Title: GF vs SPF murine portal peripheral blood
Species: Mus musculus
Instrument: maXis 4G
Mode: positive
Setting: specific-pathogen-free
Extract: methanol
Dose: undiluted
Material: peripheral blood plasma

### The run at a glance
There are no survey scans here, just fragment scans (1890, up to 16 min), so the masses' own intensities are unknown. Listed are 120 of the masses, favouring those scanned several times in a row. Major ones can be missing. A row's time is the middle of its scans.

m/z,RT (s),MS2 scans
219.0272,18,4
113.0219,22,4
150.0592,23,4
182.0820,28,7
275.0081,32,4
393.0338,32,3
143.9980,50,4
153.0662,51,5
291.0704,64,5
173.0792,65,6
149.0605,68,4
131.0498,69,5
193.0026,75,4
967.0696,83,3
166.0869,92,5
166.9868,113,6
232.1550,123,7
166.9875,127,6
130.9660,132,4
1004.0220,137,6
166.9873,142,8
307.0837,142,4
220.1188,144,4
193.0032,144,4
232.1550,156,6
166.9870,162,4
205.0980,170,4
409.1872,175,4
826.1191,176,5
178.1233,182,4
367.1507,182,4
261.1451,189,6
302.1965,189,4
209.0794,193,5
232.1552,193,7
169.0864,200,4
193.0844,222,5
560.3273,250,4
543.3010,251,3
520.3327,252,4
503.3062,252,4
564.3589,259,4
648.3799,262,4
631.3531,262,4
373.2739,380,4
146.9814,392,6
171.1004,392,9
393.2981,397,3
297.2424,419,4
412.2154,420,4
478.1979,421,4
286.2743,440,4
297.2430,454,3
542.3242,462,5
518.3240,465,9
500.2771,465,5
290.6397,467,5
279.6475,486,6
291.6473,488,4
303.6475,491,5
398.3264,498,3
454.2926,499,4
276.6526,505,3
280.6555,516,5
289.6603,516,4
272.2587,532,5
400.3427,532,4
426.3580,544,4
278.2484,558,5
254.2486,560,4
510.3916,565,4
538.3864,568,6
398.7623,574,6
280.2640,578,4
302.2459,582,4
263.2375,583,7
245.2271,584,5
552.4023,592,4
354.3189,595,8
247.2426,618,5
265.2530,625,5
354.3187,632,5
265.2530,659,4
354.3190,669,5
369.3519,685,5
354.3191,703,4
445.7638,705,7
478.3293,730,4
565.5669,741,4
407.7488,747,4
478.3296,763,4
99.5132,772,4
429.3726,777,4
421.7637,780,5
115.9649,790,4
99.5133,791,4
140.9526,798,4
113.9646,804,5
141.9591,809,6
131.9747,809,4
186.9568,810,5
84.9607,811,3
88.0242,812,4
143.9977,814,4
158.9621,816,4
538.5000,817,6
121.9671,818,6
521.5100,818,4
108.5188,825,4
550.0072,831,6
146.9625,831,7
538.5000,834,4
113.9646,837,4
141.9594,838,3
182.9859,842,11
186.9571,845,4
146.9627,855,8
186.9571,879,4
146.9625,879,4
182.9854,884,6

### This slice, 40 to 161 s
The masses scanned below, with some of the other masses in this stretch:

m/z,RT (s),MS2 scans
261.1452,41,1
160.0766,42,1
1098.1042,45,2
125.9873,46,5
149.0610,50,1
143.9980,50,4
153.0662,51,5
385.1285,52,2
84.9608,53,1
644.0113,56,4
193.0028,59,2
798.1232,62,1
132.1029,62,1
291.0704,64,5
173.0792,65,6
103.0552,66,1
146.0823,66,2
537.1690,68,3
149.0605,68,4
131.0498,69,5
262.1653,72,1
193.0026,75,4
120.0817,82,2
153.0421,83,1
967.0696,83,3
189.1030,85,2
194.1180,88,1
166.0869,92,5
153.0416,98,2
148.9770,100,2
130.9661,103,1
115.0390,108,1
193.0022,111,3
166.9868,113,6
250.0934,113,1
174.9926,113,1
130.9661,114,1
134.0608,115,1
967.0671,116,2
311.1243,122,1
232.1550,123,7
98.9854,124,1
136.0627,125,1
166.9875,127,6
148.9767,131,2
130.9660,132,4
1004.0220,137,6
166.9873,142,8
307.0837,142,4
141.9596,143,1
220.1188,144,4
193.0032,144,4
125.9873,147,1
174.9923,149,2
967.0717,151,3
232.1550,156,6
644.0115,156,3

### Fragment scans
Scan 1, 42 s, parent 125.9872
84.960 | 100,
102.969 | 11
Reads as magnesium adduct ion (MgC3H4NOS+). Estimated probability 0.61.

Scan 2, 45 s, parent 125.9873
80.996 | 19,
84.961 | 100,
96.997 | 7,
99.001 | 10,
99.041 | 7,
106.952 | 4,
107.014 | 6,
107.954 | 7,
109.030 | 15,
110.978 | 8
Reads as magnesium adduct ion (MgC3H4NOS+). Estimated probability 0.61.

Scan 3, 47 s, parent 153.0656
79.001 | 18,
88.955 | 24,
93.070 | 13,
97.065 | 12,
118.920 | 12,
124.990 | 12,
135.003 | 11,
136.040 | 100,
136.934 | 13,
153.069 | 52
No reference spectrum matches. Ranked ion formulas (unconfirmed): C7H9N2O2+ 0.95. The first would be C7H8N2O2 as [M+H]+. Under C7H9N2O2+: fragments: 136.040 C7H6NO2+, 97.065 C6H9O+. Neutral losses: NH3 to 136.040.

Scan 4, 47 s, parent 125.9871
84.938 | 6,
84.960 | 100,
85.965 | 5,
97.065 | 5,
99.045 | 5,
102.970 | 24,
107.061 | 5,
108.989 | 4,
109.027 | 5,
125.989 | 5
Reads as magnesium adduct ion (MgC3H4NOS+). Estimated probability 0.61.

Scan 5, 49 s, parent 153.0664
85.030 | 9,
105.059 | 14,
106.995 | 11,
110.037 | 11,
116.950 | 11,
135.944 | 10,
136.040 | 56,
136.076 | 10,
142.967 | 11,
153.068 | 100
Composition C7H9N2O2+; not identified further. A better scan would help confirm this.

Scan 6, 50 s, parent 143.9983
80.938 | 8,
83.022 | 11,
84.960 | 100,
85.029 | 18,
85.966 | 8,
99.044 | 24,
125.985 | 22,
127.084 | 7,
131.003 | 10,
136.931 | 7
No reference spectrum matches. Formula: undetermined.

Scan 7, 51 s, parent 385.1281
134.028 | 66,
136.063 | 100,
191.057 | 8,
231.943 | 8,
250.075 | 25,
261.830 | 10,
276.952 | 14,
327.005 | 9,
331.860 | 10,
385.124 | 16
[M+H]+ of C14H20N6O5S; best candidate, uncertain: S-adenosylhomocysteine, Nc1ncnc2c1ncn2C1OC(CSCCC(N)C(=O)O)C(O)C1O. Estimated probability 0.56. Class: 5'-deoxyribonucleosides.
Assigned peaks: 250.075 C9H16NO5S+; 191.057 C8H7N4O2+; 136.063 C5H6N5+; 134.028 C4H8NO2S+
Ranked candidates for C14H20N6O5S [M+H]+: S-adenosylhomocysteine, Nc1ncnc2c1ncn2C1OC(CSCCC(N)C(=O)O)C(O)C1O (0.56); Nc1ncnc2c1ncn2C1OC(C(S)CCC(N)C(=O)O)C(O)C1O (0.03); not listed (0.41)

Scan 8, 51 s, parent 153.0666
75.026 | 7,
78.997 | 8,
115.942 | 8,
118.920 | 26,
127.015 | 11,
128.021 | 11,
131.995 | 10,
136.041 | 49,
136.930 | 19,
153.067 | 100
Best ion formula, uncertain: C7H9N2O2+. A better scan would help confirm this.

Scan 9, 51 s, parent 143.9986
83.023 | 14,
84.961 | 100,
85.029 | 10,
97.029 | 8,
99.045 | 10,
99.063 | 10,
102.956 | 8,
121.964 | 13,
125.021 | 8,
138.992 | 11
Reads as inorganic or metal-containing ion. A better scan would help confirm this. Estimated probability 0.78.

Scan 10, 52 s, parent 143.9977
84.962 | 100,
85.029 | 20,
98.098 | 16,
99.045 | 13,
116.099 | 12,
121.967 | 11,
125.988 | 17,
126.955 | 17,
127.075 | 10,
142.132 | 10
Best ion formula, uncertain: C3H8Cl2NO+. Estimated probability 0.54.
Assigned peaks: 125.988 C3H6Cl2N+ (loss of H2O); 84.962 CH3Cl2+ (loss of C2H5NO)
Ranked candidates for C3H7Cl2NO [M+H]+: 2-amino-1,1-dichloropropan-1-ol, CC(N)C(O)(Cl)Cl (0.29); 1-amino-1,1-dichloropropan-2-ol, CC(O)C(N)(Cl)Cl (0.09); 3-amino-1,1-dichloropropan-2-ol, NCC(O)C(Cl)Cl (0.07); not listed (0.55)

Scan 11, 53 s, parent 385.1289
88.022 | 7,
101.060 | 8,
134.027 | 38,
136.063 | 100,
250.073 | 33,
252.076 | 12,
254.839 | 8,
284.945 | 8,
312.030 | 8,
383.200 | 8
[M+H]+ of C14H20N6O5S; best candidate, uncertain: S-adenosylhomocysteine, Nc1ncnc2c1ncn2C1OC(CSCCC(N)C(=O)O)C(O)C1O. Estimated probability 0.56. Class: 5'-deoxyribonucleosides.
Assigned peaks: 136.063 C5H6N5+; 134.027 C4H8NO2S+; 101.060 C5H9O2+; 88.022 C3H6NS+
Ranked candidates for C14H20N6O5S [M+H]+: S-adenosylhomocysteine, Nc1ncnc2c1ncn2C1OC(CSCCC(N)C(=O)O)C(O)C1O (0.56); Nc1ncnc2c1ncn2C1OC(C(S)CCC(N)C(=O)O)C(O)C1O (0.04); not listed (0.40)

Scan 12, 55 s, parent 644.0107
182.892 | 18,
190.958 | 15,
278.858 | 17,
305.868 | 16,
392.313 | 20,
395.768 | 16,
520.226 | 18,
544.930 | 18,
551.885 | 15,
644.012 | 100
Reads as inorganic or metal-containing ion. Estimated probability 0.65.

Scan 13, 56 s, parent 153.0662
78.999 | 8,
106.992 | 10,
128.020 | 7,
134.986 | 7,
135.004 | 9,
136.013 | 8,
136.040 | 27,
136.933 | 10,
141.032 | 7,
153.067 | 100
Ion C7H9N2O2+, likely [M+H]+ of C7H8N2O2; structure open.

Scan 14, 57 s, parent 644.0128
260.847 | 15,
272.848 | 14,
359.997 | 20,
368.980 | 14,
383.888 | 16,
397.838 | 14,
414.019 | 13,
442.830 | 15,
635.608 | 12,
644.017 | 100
Reads as inorganic or metal-containing ion. Estimated probability 0.65.

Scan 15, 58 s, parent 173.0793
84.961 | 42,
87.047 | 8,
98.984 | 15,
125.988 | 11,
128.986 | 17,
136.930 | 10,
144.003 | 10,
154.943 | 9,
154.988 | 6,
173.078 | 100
Reads as inorganic or metal-containing ion. A better scan would help confirm this. Estimated probability 0.78.

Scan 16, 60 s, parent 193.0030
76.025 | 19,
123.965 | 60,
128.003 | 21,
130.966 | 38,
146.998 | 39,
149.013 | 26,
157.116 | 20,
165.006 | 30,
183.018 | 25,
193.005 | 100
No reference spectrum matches. Formula: undetermined. Neutral losses: CO2 to 149.013, CH2O2 to 146.998.

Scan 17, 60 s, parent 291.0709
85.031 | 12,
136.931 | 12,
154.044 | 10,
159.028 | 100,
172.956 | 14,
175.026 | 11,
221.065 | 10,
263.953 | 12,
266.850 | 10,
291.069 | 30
[M+Na]+ of C10H12N4O5; best candidate, uncertain: Inosine, O=c1nc[nH]c2c1ncn2C1OC(CO)C(O)C1O. Another ion of the same compound would help confirm this. Estimated probability 0.64.

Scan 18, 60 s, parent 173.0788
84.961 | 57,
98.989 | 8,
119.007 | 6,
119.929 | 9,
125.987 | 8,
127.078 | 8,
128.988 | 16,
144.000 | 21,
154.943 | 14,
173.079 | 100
Reads as inorganic or metal-containing ion. A better scan would help confirm this. Estimated probability 0.75.

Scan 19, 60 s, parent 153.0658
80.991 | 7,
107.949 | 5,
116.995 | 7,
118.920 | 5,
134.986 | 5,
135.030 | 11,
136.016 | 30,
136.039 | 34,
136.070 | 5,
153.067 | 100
[M+H]+ of C7H8N2O2; a weak lead is N1-Methyl-4-pyridone-3-carboxamide, Cn1ccc(=O)c(C(N)=O)c1 or something close to it.

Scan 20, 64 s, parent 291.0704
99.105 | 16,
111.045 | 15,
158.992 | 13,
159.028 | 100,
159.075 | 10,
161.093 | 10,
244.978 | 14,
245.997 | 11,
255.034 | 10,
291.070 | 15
Best ion formula, uncertain: C10H12N4NaO5+. Another ion of the same compound would help confirm this. Estimated probability 0.77.
Assigned peaks: 291.070 C10H12N4NaO5+ (precursor); 158.992 C4N4NaO2+; 111.045 C6H7O2+

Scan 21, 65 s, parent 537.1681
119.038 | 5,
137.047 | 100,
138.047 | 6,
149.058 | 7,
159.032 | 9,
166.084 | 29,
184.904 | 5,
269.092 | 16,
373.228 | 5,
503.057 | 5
Best ion formula, uncertain: C20H25N8O10+. Estimated probability 0.57.
Assigned peaks: 137.047 C5H5N4O+

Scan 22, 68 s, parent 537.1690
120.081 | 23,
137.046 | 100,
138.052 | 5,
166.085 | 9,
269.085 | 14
Composition C20H25N8O10+; not identified further. Estimated probability 0.99.
Assigned peaks: 120.081 C8H10N+

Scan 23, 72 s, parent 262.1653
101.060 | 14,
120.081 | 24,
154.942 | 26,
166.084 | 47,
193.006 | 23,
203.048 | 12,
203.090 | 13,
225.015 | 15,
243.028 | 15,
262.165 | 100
Best ion formula, uncertain: C12H24NO5+. This spectrum alone may not be enough to confirm it.

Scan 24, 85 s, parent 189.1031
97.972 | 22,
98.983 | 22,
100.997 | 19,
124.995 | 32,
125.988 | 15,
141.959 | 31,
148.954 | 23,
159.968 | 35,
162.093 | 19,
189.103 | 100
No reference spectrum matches. Formula: undetermined. Neutral losses: HCN to 162.093.

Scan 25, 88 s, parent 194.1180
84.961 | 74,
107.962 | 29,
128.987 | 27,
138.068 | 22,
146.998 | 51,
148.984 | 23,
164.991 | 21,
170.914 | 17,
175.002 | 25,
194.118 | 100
Best ion formula, uncertain: C11H16NO2+. Much of the strong signal is not assigned to this ion.

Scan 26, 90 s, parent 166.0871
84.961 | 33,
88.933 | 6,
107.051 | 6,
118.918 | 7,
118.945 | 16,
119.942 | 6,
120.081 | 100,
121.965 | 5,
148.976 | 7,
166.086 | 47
Composition C9H12NO2+; not identified further. A better scan would help confirm this. Estimated probability 0.97.
Assigned peaks: 166.086 C9H12NO2+ (precursor); 120.081 C8H10N+ (loss of CH2O2)
Ranked candidates: Cinnamic acid, O=C(O)C=Cc1ccccc1 as [M+NH4]+ (0.20); Phenylalanine, NC(Cc1ccccc1)C(=O)O as [M+H]+ (0.07); not listed (0.73)

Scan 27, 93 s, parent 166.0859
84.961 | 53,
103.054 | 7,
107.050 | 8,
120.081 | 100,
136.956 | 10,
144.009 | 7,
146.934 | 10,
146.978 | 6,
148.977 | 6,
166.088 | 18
Composition C9H12NO2+; not identified further. Estimated probability 0.99.
Assigned peaks: 166.088 C9H12NO2+ (precursor); 120.081 C8H10N+ (loss of CH2O2); 107.050 C7H7O+ (loss of C2H5NO); 103.054 C8H7+ (loss of CH5NO2)
Ranked candidates: Cinnamic acid, O=C(O)C=Cc1ccccc1 as [M+NH4]+ (0.23); Phenylalanine, NC(Cc1ccccc1)C(=O)O as [M+H]+ (0.07); not listed (0.70)

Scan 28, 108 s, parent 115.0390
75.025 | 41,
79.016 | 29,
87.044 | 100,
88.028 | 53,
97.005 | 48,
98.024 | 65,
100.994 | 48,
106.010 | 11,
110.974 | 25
Ion C5H7O3+, likely [M+H]+ of C5H6O3; structure open.

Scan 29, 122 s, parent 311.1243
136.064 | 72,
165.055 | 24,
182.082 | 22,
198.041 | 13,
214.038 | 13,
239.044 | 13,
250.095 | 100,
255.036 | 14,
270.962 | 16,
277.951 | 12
Best ion formula, uncertain: C14H19N2O6+. A better scan would help confirm this.

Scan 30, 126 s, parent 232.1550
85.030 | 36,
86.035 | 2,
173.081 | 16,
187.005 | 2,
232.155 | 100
Composition C11H22NO4+; not identified further. Estimated probability 1.00.
Assigned peaks: 232.155 C11H22NO4+ (precursor); 173.081 C8H13O4+ (loss of C3H9N); 85.030 C4H5O2+

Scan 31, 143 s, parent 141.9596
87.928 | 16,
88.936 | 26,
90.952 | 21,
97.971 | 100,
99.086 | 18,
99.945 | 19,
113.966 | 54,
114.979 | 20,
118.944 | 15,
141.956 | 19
Reads as inorganic or metal-containing ion. Estimated probability 0.80.

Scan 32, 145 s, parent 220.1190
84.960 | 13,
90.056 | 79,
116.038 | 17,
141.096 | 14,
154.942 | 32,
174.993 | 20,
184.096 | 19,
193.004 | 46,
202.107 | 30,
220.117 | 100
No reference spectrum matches. Formula: undetermined. Low-mass fragments fit 90.056 C3H8NO2+.

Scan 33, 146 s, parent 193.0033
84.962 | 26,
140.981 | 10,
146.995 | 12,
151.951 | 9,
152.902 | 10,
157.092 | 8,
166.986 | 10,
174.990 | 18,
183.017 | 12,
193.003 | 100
Reads as inorganic or metal-containing ion. Estimated probability 0.65.

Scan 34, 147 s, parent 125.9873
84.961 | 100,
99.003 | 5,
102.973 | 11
Reads as magnesium adduct ion (MgC3H4NOS+). Estimated probability 0.61.

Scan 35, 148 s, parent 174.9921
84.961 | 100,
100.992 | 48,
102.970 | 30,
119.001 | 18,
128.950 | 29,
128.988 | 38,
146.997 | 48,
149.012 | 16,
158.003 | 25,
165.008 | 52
Reads as calcium adduct ion (CaC4H7O5+). A better scan would help confirm this. Estimated probability 0.79.

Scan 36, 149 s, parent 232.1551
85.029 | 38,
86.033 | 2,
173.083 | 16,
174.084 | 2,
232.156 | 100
[M+H]+ of CAR 4:0, C11H21NO4; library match, given at the level the spectrum supports. (acylcarnitine).
Assigned peaks: 232.156 C11H22NO4+ (precursor); 173.083 C8H13O4+ (loss of C3H9N); 85.029 C4H5O2+

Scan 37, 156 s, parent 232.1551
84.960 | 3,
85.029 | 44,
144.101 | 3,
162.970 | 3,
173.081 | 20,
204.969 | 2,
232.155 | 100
Composition C11H22NO4+; not identified further. Estimated probability 0.95.
Assigned peaks: 232.155 C11H22NO4+ (precursor); 173.081 C8H13O4+ (loss of C3H9N); 85.029 C4H5O2+

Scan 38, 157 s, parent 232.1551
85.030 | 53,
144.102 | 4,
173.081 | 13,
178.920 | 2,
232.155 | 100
acylcarnitine; CAR 4:0; C11H21NO4; [M+H]+. The spectrum gives chain length, not branching or attachment site.
Assigned peaks: 232.155 C11H22NO4+ (precursor); 85.030 C4H5O2+

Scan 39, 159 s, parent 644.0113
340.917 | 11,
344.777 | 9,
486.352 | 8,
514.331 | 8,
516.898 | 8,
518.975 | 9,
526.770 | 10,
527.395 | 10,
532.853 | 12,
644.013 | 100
Reads as inorganic or metal-containing ion. Estimated probability 0.65.

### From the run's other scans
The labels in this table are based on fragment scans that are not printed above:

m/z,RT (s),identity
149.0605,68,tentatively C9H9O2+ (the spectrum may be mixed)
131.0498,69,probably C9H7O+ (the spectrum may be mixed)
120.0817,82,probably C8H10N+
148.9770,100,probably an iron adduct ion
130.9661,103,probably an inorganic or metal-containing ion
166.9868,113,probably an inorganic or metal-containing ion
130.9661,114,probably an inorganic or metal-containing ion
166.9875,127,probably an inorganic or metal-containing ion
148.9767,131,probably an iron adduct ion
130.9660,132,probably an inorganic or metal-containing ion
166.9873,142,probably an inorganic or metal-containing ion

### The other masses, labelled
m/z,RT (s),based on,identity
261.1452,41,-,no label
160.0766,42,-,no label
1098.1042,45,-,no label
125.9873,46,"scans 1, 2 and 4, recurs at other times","probably a magnesium adduct ion (perhaps background, or a peak's tail)"
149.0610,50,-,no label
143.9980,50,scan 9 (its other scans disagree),probably an inorganic or metal-containing ion
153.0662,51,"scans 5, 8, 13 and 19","tentatively N1-Methyl-4-pyridone-3-carboxamide or an isomer, C7H8N2O2 [M+H]+"
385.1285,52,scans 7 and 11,"tentatively S-adenosylhomocysteine, C14H20N6O5S [M+H]+"
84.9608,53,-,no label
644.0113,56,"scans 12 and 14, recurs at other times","probably an inorganic or metal-containing ion (perhaps background, or a peak's tail)"
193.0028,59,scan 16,no label
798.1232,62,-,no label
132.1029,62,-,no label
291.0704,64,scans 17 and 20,"tentatively Inosine, C10H12N4O5 [M+Na]+"
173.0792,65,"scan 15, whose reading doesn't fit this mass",no label
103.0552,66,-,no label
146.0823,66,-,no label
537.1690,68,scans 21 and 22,tentatively C20H25N8O10+
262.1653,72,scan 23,tentatively C12H24NO5+
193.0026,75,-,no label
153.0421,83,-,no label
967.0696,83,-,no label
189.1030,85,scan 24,no label
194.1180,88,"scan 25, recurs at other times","tentatively C11H16NO2+ (the spectrum may be mixed) (perhaps background, or a peak's tail)"
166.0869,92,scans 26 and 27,probably C9H12NO2+
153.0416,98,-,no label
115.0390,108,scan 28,probably C5H6O3 [M+H]+
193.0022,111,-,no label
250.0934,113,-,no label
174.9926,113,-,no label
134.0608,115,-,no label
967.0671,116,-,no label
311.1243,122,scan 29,tentatively C14H19N2O6+
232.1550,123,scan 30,C11H22NO4+
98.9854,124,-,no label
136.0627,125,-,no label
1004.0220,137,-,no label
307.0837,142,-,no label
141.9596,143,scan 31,probably an inorganic or metal-containing ion
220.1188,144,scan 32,no label
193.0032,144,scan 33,probably an inorganic or metal-containing ion
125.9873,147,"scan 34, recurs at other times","probably a magnesium adduct ion (perhaps background, or a peak's tail)"
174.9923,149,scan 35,probably a calcium adduct ion
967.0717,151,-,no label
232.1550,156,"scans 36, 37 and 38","putatively CAR 4:0, C11H21NO4 [M+H]+"
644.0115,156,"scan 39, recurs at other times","probably an inorganic or metal-containing ion (perhaps background, or a peak's tail)"